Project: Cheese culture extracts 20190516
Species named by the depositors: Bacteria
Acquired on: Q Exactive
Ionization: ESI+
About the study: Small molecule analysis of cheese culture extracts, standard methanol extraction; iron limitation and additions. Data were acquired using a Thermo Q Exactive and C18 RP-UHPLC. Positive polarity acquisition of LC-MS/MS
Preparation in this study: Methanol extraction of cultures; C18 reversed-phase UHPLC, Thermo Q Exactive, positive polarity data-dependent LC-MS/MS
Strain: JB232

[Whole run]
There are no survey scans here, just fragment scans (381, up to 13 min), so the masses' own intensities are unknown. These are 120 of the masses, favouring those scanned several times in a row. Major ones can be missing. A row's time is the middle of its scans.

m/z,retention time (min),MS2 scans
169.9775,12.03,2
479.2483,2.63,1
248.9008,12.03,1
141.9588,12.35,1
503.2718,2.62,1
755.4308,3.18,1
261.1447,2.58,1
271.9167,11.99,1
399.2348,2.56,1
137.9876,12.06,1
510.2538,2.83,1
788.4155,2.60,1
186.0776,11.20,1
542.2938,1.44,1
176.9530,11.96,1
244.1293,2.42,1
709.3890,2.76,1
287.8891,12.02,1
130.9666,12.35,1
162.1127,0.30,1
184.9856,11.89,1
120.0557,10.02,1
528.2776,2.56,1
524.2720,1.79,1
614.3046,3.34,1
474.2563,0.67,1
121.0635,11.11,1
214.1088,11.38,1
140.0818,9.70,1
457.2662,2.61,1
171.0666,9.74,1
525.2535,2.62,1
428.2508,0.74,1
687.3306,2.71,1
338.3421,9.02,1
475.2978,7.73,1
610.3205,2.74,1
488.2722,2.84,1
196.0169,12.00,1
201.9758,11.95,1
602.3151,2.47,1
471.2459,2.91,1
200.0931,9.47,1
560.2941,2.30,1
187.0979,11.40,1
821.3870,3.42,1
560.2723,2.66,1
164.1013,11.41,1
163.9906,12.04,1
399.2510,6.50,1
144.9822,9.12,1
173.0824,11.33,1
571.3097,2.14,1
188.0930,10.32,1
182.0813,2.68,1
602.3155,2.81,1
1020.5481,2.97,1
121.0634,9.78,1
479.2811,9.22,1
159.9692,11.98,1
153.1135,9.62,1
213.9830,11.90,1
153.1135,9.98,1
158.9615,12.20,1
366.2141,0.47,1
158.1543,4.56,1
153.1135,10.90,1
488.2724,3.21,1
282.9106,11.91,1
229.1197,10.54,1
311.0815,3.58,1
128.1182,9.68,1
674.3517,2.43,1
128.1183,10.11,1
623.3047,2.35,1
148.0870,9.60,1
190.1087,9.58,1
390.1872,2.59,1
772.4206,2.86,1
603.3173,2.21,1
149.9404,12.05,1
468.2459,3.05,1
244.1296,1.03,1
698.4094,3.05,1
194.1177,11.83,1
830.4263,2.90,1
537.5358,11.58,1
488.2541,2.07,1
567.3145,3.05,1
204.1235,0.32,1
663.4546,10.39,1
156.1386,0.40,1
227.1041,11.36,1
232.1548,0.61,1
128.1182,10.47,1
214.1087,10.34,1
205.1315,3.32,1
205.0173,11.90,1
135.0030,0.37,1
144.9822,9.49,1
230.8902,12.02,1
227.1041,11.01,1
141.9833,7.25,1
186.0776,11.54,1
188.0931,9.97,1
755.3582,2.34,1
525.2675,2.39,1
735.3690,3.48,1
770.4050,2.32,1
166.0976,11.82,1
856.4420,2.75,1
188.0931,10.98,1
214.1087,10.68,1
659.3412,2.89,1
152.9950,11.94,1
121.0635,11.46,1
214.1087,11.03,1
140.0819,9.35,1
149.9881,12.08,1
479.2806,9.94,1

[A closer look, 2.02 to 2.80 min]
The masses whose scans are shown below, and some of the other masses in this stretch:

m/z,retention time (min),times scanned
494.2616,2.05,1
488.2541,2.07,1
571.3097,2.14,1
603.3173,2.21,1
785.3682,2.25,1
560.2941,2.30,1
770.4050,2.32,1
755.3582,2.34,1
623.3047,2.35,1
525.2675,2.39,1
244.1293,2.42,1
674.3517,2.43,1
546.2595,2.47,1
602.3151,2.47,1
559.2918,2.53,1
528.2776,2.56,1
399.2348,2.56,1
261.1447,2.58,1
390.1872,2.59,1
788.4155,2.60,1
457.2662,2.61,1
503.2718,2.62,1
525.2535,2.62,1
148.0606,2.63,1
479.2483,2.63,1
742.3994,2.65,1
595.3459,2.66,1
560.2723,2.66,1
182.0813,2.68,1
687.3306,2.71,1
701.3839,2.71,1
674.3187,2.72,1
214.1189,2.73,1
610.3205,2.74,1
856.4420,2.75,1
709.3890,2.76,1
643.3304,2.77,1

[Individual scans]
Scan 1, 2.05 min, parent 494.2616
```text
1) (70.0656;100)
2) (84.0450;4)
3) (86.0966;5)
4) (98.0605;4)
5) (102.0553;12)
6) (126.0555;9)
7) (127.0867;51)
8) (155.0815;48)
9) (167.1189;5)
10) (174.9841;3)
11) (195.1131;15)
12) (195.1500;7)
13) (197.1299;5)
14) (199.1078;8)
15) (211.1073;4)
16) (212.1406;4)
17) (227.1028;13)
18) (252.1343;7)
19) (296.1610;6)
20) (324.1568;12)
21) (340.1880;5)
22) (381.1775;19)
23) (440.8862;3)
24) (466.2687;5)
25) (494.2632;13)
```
Best ion formula, uncertain: C23H36N5O7+. This ion alone may not settle the call.
Assigned peaks:
70.0656 C4H8N+
86.0966 C5H12N+
98.0605 C5H8NO+
102.0553 C4H8NO2+
126.0555 C6H8NO2+
127.0867 C6H11N2O+
155.0815 C7H11N2O2+
167.1189 C9H15N2O+
195.1131 C10H15N2O2+
195.1500 C11H19N2O+
199.1078 C9H15N2O3+
211.1073 C10H15N2O3+
227.1028 C10H15N2O4+
252.1343 C12H18N3O3+
296.1610 C14H22N3O4+
324.1568 C15H22N3O5+
340.1880 C16H26N3O5+
381.1775 C17H25N4O6+
494.2632 precursor

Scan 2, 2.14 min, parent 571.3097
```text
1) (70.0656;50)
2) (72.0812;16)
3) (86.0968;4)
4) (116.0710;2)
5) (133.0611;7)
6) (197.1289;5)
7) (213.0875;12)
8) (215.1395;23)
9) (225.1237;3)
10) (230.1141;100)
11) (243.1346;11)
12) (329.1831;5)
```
Low-mass fragments fit 72.0812 C4H10N+, 70.0656 C4H8N+. Possible markers: 70.0656 (proline immonium).

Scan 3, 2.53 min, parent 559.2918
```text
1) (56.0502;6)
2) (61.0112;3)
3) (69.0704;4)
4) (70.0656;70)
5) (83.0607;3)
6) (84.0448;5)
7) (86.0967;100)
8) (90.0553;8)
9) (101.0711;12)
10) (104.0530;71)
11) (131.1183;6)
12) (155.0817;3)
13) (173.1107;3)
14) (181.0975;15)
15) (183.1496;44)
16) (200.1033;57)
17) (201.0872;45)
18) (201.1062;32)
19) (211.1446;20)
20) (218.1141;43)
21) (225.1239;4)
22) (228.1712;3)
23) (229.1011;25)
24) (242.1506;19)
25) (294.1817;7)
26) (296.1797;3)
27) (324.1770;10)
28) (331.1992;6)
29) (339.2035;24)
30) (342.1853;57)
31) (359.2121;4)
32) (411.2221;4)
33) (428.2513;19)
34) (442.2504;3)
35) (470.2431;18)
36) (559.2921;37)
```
[M+H]+ of C24H42N6O7S; a weak lead is CCC(C)C(NC(=O)C1CCCN1C(=O)C(N)CCSC)C(=O)NC(CCC(N)=O)C(=O)NC(C)C(=O)O or something close to it. Likely class: Polypeptides.
Assigned peaks:
56.0502 C3H6N+
70.0656 C4H8N+
84.0448 C4H6NO+
86.0967 C5H12N+
90.0553 C3H8NO2+
101.0711 C4H9N2O+
104.0530 C4H10NS+
131.1183 C6H15N2O+
181.0975 C9H13N2O2+
183.1496 C10H19N2O+
200.1033 C8H14N3O3+
201.0872 C8H13N2O4+
201.1062 C9H17N2OS+
211.1446 C11H19N2O2+
218.1141 C8H16N3O4+
225.1239 C11H17N2O3+
242.1506 C11H20N3O3+
294.1817 C15H24N3O3+
324.1770 C12H26N3O7+
339.2035 C16H27N4O4+
342.1853 C16H28N3O3S+
428.2513 C19H34N5O6+
470.2431 C21H36N5O5S+
559.2921 precursor
Structure candidates for C24H42N6O7S [M+H]+, most likely first:
CCC(C)C(NC(=O)C1CCCN1C(=O)C(N)CCSC)C(=O)NC(CCC(N)=O)C(=O)NC(C)C(=O)O: 0.28
something else: 0.72

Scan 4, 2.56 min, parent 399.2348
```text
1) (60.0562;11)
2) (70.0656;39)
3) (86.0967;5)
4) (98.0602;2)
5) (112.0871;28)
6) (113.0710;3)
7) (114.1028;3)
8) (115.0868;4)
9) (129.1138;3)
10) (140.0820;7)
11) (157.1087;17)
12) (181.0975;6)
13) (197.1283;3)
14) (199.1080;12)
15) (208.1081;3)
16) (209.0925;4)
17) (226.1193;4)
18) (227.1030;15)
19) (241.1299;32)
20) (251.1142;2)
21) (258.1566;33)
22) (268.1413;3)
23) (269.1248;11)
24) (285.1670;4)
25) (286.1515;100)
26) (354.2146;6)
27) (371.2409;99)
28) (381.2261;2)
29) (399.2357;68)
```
Best ion formula, uncertain: C17H31N6O5+.
Assigned peaks:
70.0656 C4H8N+
86.0967 C5H12N+
112.0871 C5H10N3+
115.0868 C5H11N2O+
140.0820 C6H10N3O+
157.1087 C6H13N4O+
181.0975 C9H13N2O2+
199.1080 C9H15N2O3+
209.0925 C10H13N2O3+
226.1193 C10H16N3O3+
227.1030 C10H15N2O4+
241.1299 C10H17N4O3+
258.1566 C10H20N5O3+
269.1248 C11H17N4O4+
285.1670 C11H21N6O3+
286.1515 C11H20N5O4+
354.2146 C16H28N5O4+
371.2409 C16H31N6O4+
399.2357 precursor

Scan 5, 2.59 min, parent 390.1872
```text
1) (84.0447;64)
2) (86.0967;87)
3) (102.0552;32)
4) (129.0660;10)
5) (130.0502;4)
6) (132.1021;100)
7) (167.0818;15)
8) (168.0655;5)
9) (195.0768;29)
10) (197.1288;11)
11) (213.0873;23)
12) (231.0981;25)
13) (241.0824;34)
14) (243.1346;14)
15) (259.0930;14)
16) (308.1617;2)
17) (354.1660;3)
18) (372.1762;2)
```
[M+H]+ of C16H27N3O8; a weak lead is Glu-Glu-Leu, CC(C)CC(NC(=O)C(CCC(=O)O)NC(=O)C(N)CCC(=O)O)C(=O)O or something close to it. Likely class: Polypeptides.
Assigned peaks:
84.0447 C4H6NO+
86.0967 C5H12N+
102.0552 C4H8NO2+
129.0660 C5H9N2O2+
130.0502 C5H8NO3+
132.1021 C6H14NO2+
167.0818 C8H11N2O2+
168.0655 C8H10NO3+
195.0768 C9H11N2O3+
197.1288 C10H17N2O2+
213.0873 C9H13N2O4+
231.0981 C9H15N2O5+
241.0824 C10H13N2O5+
243.1346 C11H19N2O4+
259.0930 C10H15N2O6+
Structure candidates for C16H27N3O8 [M+H]+, most likely first:
Glu-Glu-Leu, CC(C)CC(NC(=O)C(CCC(=O)O)NC(=O)C(N)CCC(=O)O)C(=O)O: 0.34
Glu-Glu-Ile, CCC(C)C(NC(=O)C(CCC(=O)O)NC(=O)C(N)CCC(=O)O)C(=O)O: 0.10
something else: 0.56

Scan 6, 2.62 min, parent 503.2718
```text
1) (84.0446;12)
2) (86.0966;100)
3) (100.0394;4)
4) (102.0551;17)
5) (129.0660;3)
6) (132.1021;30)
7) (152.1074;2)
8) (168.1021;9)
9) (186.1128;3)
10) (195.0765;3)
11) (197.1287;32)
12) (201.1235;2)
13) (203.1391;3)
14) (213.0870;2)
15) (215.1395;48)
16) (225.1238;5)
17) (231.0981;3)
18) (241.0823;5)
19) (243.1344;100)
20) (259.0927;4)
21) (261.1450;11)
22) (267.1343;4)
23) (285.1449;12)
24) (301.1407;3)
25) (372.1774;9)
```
[M+H]+ of C22H38N4O9; a weak lead is CC(C)CC(N)C(=O)NC(CCC(=O)O)C(=O)NC(CCC(=O)O)C(=O)NC(CC(C)C)C(=O)O or something close to it. Likely class: Polypeptides.
Assigned peaks:
84.0446 C4H6NO+
86.0966 C5H12N+
102.0551 C4H8NO2+
132.1021 C6H14NO2+
168.1021 C9H14NO2+
197.1287 C10H17N2O2+
215.1395 C10H19N2O3+
225.1238 C11H17N2O3+
241.0823 C10H13N2O5+
243.1344 C11H19N2O4+
259.0927 C10H15N2O6+
261.1450 C11H21N2O5+
285.1449 C13H21N2O5+
372.1774 C16H26N3O7+
Structure candidates for C22H38N4O9 [M+H]+, most likely first:
CC(C)CC(N)C(=O)NC(CCC(=O)O)C(=O)NC(CCC(=O)O)C(=O)NC(CC(C)C)C(=O)O: 0.34
something else: 0.66

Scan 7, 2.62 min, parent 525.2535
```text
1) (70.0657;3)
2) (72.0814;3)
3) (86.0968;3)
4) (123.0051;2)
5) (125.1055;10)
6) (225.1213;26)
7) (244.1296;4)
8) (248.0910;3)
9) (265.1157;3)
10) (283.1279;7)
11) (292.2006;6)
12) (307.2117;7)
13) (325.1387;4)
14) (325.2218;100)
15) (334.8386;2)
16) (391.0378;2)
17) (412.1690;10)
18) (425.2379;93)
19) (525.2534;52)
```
Comes out with scan 6, and the two masses fit one molecule, C22H38N4O9, as [M+H]+ there and [M+Na]+ here. [M+Na]+ of C22H38N4O9; a weak lead is CC(C)CC(N)C(=O)NC(CCC(=O)O)C(=O)NC(CCC(=O)O)C(=O)NC(CC(C)C)C(=O)O or something close to it. Likely class: Polypeptides. This ion alone may not settle the call.
Assigned peaks:
125.1055 C5H14N2Na+
225.1213 C9H18N2NaO3+
244.1296 C10H18N3O4+
283.1279 C11H20N2NaO5+
292.2006 C14H27N3NaO2+
325.1387 C13H22N2NaO6+
412.1690 C16H27N3NaO8+
425.2379 C18H34N4NaO6+
525.2534 precursor

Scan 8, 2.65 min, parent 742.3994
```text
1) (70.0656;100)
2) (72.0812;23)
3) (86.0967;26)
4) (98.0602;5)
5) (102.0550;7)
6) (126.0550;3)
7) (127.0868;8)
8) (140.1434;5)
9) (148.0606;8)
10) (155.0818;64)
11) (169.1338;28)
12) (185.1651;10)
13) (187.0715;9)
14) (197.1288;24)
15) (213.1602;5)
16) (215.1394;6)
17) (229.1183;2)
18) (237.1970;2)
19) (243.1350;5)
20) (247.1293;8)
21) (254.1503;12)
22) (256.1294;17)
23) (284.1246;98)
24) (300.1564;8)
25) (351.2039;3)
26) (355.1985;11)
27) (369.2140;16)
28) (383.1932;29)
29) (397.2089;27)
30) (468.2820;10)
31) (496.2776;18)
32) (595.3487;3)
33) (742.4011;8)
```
Ion C33H56N7O12+, likely [M+H]+ of C33H55N7O12; structure open.
Assigned peaks:
70.0656 C4H8N+
72.0812 C4H10N+
86.0967 C5H12N+
98.0602 C5H8NO+
102.0550 C4H8NO2+
127.0868 C6H11N2O+
140.1434 C9H18N+
148.0606 C5H10NO4+
155.0818 C7H11N2O2+
169.1338 C9H17N2O+
185.1651 C10H21N2O+
187.0715 C7H11N2O4+
197.1288 C10H17N2O2+
213.1602 C11H21N2O2+
215.1394 C10H19N2O3+
247.1293 C10H19N2O5+
254.1503 C12H20N3O3+
256.1294 C11H18N3O4+
284.1246 C12H18N3O5+
355.1985 C16H27N4O5+
369.2140 C17H29N4O5+
742.4011 precursor
Structure candidates for C33H55N7O12 [M+H]+, most likely first:
CCC(C)C(NC(=O)C(CCC(=O)O)NC(=O)CNC(=O)C1CCCN1C(=O)C(N)C(C)C)C(=O)NC(C(=O)NC(CCC(=O)O)C(=O)O)C(C)C: 0.43
CC(C)CC(NC(=O)C(CCC(=O)O)NC(=O)CNC(=O)C1CCCN1C(=O)C(N)C(C)C)C(=O)NC(C(=O)NC(CCC(=O)O)C(=O)O)C(C)C (in silico): 0.03
something else: 0.54

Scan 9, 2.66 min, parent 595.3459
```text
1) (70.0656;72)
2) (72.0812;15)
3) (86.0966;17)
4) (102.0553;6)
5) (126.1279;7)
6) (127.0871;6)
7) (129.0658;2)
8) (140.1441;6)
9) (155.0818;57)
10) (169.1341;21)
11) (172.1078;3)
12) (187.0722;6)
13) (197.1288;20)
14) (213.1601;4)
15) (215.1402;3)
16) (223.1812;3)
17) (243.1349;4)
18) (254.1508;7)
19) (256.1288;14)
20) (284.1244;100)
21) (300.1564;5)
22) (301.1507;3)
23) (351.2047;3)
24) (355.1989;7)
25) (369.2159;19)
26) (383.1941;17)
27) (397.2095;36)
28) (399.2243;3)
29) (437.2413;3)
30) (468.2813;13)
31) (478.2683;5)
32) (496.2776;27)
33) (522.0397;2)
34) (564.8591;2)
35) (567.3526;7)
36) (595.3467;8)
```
Ion C28H47N6O8+, likely [M+H]+ of C28H46N6O8; structure open. Likely class: Carboxylic acids and derivatives.
Assigned peaks:
70.0656 C4H8N+
72.0812 C4H10N+
86.0966 C5H12N+
102.0553 C4H8NO2+
126.1279 C8H16N+
127.0871 C6H11N2O+
140.1441 C9H18N+
155.0818 C7H11N2O2+
169.1341 C9H17N2O+
197.1288 C10H17N2O2+
254.1508 C12H20N3O3+
256.1288 C11H18N3O4+
284.1244 C12H18N3O5+
300.1564 C13H22N3O5+
355.1989 C16H27N4O5+
383.1941 C17H27N4O6+
397.2095 C18H29N4O6+
468.2813 C22H38N5O6+
496.2776 C23H38N5O7+
567.3526 C27H47N6O7+
595.3467 precursor

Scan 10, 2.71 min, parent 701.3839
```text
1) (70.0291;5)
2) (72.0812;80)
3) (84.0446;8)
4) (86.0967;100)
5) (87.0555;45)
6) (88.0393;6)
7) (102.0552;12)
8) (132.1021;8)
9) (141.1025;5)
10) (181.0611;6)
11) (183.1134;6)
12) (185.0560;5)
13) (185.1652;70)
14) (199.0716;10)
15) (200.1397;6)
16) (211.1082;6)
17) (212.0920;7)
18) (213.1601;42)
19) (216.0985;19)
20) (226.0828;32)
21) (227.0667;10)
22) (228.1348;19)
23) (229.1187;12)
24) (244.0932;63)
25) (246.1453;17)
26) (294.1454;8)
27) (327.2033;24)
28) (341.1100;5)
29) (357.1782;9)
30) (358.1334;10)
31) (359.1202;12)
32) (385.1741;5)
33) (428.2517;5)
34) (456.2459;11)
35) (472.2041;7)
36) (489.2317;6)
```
Ion C30H53N8O11+, likely [M+H]+ of C30H52N8O11; structure open. Likely class: Carboxylic acids and derivatives.
Assigned peaks:
70.0291 C3H4NO+
72.0812 C4H10N+
84.0446 C4H6NO+
86.0967 C5H12N+
87.0555 C3H7N2O+
88.0393 C3H6NO2+
102.0552 C4H8NO2+
132.1021 C6H14NO2+
141.1025 C7H13N2O+
181.0611 C8H9N2O3+
183.1134 C9H15N2O2+
185.0560 C7H9N2O4+
185.1652 C10H21N2O+
199.0716 C8H11N2O4+
200.1397 C9H18N3O2+
211.1082 C10H15N2O3+
212.0920 C10H14NO4+
213.1601 C11H21N2O2+
216.0985 C8H14N3O4+
226.0828 C9H12N3O4+
227.0667 C9H11N2O5+
228.1348 C10H18N3O3+
229.1187 C10H17N2O4+
244.0932 C9H14N3O5+
246.1453 C10H20N3O4+
294.1454 C14H20N3O4+
327.2033 C15H27N4O4+
341.1100 C13H17N4O7+
359.1202 C13H19N4O8+
385.1741 C17H21N8O3+
428.2517 C19H34N5O6+
472.2041 C19H30N5O9+
489.2317 C19H33N6O9+

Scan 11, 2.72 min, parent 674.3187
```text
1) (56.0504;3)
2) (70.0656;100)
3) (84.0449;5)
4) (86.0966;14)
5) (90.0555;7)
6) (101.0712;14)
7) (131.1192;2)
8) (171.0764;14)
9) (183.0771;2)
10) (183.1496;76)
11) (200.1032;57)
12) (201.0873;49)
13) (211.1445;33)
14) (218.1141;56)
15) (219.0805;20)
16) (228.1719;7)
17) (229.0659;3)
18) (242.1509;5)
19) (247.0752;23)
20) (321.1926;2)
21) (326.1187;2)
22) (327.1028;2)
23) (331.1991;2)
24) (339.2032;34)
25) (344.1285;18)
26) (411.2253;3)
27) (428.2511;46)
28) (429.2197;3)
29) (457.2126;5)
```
Ion C28H48N7O10S+, likely [M+H]+ of C28H47N7O10S; structure open. Likely class: Polypeptides.
Assigned peaks:
70.0656 C4H8N+
84.0449 C4H6NO+
86.0966 C5H12N+
90.0555 C3H8NO2+
101.0712 C4H9N2O+
171.0764 C7H11N2O3+
183.1496 C10H19N2O+
200.1032 C8H14N3O3+
201.0873 C8H13N2O4+
211.1445 C11H19N2O2+
218.1141 C8H16N3O4+
228.1719 C11H22N3O2+
242.1509 C11H20N3O3+
339.2032 C16H27N4O4+

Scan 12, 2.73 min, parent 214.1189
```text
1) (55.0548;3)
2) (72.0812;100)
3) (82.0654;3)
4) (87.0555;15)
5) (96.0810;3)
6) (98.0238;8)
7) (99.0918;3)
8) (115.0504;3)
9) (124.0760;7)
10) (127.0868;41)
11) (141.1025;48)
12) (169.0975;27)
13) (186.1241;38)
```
The ion is C9H16N3O3+. Likely class: Carboxylic acids and derivatives.
Assigned peaks:
72.0812 C4H10N+
87.0555 C3H7N2O+
98.0238 C4H4NO2+
124.0760 C7H10NO+
127.0868 C6H11N2O+
141.1025 C7H13N2O+
169.0975 C8H13N2O2+
186.1241 C8H16N3O2+
Structure candidates, most likely first:
Asn-Val, CC(C)C(NC(=O)C(N)CC(N)=O)C(=O)O as [M+H-H2O]+: 0.22
2-[(2S,5S)-3,6-dioxo-5-propan-2-ylpiperazin-2-yl]acetamide, CC(C)C1NC(=O)C(CC(N)=O)NC1=O as [M+H]+ (in silico): 0.13
something else: 0.65

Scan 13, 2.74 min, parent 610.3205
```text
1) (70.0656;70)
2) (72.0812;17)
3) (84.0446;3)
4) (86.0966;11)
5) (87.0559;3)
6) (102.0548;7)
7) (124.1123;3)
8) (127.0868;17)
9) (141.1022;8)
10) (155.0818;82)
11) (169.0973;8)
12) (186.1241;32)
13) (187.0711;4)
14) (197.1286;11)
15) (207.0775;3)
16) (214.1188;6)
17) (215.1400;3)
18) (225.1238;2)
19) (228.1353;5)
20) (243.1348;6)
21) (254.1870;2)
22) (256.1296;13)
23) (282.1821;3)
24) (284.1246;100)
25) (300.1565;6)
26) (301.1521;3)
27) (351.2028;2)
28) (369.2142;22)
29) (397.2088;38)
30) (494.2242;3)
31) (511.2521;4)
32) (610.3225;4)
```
Ion C27H44N7O9+, likely [M+H]+ of C27H43N7O9; structure open. Likely class: Carboxylic acids and derivatives.
Assigned peaks:
70.0656 C4H8N+
72.0812 C4H10N+
86.0966 C5H12N+
102.0548 C4H8NO2+
127.0868 C6H11N2O+
141.1022 C7H13N2O+
155.0818 C7H11N2O2+
169.0973 C8H13N2O2+
186.1241 C8H16N3O2+
187.0711 C7H11N2O4+
197.1286 C10H17N2O2+
214.1188 C9H16N3O3+
228.1353 C10H18N3O3+
256.1296 C11H18N3O4+
284.1246 C12H18N3O5+
369.2142 C17H29N4O5+
397.2088 C18H29N4O6+
610.3225 precursor

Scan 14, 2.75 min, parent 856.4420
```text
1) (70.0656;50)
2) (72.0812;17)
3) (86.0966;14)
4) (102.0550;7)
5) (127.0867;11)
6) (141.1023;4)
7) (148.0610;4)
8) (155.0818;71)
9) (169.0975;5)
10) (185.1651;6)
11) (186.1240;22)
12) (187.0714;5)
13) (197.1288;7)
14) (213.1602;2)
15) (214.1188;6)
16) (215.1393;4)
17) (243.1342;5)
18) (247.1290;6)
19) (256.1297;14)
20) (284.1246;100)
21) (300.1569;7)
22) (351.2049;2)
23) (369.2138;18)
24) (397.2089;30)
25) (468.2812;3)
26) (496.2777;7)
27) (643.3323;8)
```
Ion C37H62N9O14+, likely [M+H]+ of C37H61N9O14; structure open. Likely class: Carboxylic acids and derivatives.
Assigned peaks:
70.0656 C4H8N+
72.0812 C4H10N+
86.0966 C5H12N+
102.0550 C4H8NO2+
127.0867 C6H11N2O+
148.0610 C5H10NO4+
155.0818 C7H11N2O2+
169.0975 C8H13N2O2+
185.1651 C10H21N2O+
186.1240 C8H16N3O2+
187.0714 C7H11N2O4+
197.1288 C10H17N2O2+
214.1188 C9H16N3O3+
215.1393 C10H19N2O3+
243.1342 C11H19N2O4+
247.1290 C10H19N2O5+
256.1297 C11H18N3O4+
284.1246 C12H18N3O5+

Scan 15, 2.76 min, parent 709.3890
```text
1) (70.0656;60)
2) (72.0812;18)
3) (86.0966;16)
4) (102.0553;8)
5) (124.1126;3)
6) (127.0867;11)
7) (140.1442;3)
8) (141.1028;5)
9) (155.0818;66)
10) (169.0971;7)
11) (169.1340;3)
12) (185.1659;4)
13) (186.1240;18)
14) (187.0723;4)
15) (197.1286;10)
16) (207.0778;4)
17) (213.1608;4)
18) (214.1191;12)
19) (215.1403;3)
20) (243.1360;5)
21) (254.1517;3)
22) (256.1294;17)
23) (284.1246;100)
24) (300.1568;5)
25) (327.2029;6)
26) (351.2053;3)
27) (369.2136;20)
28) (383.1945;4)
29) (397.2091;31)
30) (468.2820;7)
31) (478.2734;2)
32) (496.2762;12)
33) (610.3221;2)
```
Ion C32H53N8O10+, likely [M+H]+ of C32H52N8O10; structure open. Likely class: Carboxylic acids and derivatives.
Assigned peaks:
70.0656 C4H8N+
72.0812 C4H10N+
86.0966 C5H12N+
102.0553 C4H8NO2+
127.0867 C6H11N2O+
141.1028 C7H13N2O+
155.0818 C7H11N2O2+
169.0971 C8H13N2O2+
186.1240 C8H16N3O2+
197.1286 C10H17N2O2+
213.1608 C11H21N2O2+
214.1191 C9H16N3O3+
243.1360 C12H15N6+
256.1294 C11H18N3O4+
284.1246 C12H18N3O5+

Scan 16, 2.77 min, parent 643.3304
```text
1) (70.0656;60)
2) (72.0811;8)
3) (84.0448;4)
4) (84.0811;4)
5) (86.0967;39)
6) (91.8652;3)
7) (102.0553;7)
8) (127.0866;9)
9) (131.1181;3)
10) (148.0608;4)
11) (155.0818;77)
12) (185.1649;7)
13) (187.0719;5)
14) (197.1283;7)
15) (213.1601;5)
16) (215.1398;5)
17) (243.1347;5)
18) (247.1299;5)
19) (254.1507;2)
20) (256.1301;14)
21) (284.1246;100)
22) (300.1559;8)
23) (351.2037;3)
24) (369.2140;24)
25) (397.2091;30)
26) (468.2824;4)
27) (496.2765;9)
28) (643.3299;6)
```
Ion C28H47N6O11+, likely [M+H]+ of C28H46N6O11; structure open.
Assigned peaks:
70.0656 C4H8N+
72.0811 C4H10N+
84.0448 C4H6NO+
84.0811 C5H10N+
86.0967 C5H12N+
102.0553 C4H8NO2+
127.0866 C6H11N2O+
148.0608 C5H10NO4+
155.0818 C7H11N2O2+
185.1649 C10H21N2O+
187.0719 C7H11N2O4+
197.1283 C10H17N2O2+
213.1601 C11H21N2O2+
215.1398 C10H19N2O3+
243.1347 C11H19N2O4+
256.1301 C11H18N3O4+
284.1246 C12H18N3O5+
300.1559 C13H22N3O5+
369.2140 C17H29N4O5+
397.2091 C18H29N4O6+
643.3299 precursor

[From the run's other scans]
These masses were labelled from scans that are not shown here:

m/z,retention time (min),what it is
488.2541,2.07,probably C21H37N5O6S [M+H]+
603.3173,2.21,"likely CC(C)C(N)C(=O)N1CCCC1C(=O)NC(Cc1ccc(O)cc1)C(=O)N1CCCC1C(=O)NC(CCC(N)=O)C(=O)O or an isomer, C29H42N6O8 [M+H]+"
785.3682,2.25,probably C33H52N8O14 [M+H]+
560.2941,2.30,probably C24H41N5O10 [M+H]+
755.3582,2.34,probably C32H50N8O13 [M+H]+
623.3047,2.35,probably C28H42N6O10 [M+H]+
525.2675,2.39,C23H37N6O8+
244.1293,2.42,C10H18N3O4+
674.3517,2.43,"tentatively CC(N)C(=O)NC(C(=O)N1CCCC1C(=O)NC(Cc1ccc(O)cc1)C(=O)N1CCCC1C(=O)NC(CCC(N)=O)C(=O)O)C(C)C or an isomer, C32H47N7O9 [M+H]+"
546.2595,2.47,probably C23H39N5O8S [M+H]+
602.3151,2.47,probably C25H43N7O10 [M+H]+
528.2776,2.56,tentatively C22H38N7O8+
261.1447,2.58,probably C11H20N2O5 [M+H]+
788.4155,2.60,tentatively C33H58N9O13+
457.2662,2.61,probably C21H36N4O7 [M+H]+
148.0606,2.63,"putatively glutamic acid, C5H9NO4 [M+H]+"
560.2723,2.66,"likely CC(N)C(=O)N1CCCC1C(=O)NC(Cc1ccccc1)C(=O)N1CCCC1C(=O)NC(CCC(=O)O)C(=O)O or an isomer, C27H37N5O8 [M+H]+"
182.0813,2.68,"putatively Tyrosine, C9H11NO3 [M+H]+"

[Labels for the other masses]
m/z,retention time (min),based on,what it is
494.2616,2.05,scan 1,tentatively C23H36N5O7+
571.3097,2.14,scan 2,unknown
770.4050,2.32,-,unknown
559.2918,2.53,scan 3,"tentatively CCC(C)C(NC(=O)C1CCCN1C(=O)C(N)CCSC)C(=O)NC(CCC(N)=O)C(=O)NC(C)C(=O)O or an isomer, C24H42N6O7S [M+H]+"
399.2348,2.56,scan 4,tentatively C17H31N6O5+
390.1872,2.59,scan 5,"tentatively Glu-Glu-Leu or an isomer, C16H27N3O8 [M+H]+"
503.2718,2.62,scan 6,"tentatively CC(C)CC(N)C(=O)NC(CCC(=O)O)C(=O)NC(CCC(=O)O)C(=O)NC(CC(C)C)C(=O)O or an isomer, C22H38N4O9 [M+H]+"
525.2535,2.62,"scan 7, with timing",probably [M+Na]+ of the molecule that gives 503.2718 (C22H38N4O9)
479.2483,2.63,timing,probably [M+Na]+ of the molecule that gives 457.2662 (C21H36N4O7)
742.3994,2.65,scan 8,probably C33H55N7O12 [M+H]+
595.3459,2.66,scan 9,probably C28H46N6O8 [M+H]+
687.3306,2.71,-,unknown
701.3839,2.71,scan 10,probably C30H52N8O11 [M+H]+
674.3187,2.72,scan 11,probably C28H47N7O10S [M+H]+
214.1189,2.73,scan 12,C9H16N3O3+
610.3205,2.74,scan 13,probably C27H43N7O9 [M+H]+
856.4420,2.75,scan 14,probably C37H61N9O14 [M+H]+
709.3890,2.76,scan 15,probably C32H52N8O10 [M+H]+
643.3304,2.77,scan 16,probably C28H46N6O11 [M+H]+

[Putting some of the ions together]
- At 2.61 min, 2 masses probably come from one molecule, C21H36N4O7: 457.2662 [M+H]+ and 479.2483 [M+Na]+.
- At 2.62 min, 2 masses probably come from one molecule, tentatively CC(C)CC(N)C(=O)NC(CCC(=O)O)C(=O)NC(CCC(=O)O)C(=O)NC(CC(C)C)C(=O)O or an isomer (C22H38N4O9): 503.2718 [M+H]+ and 525.2535 [M+Na]+.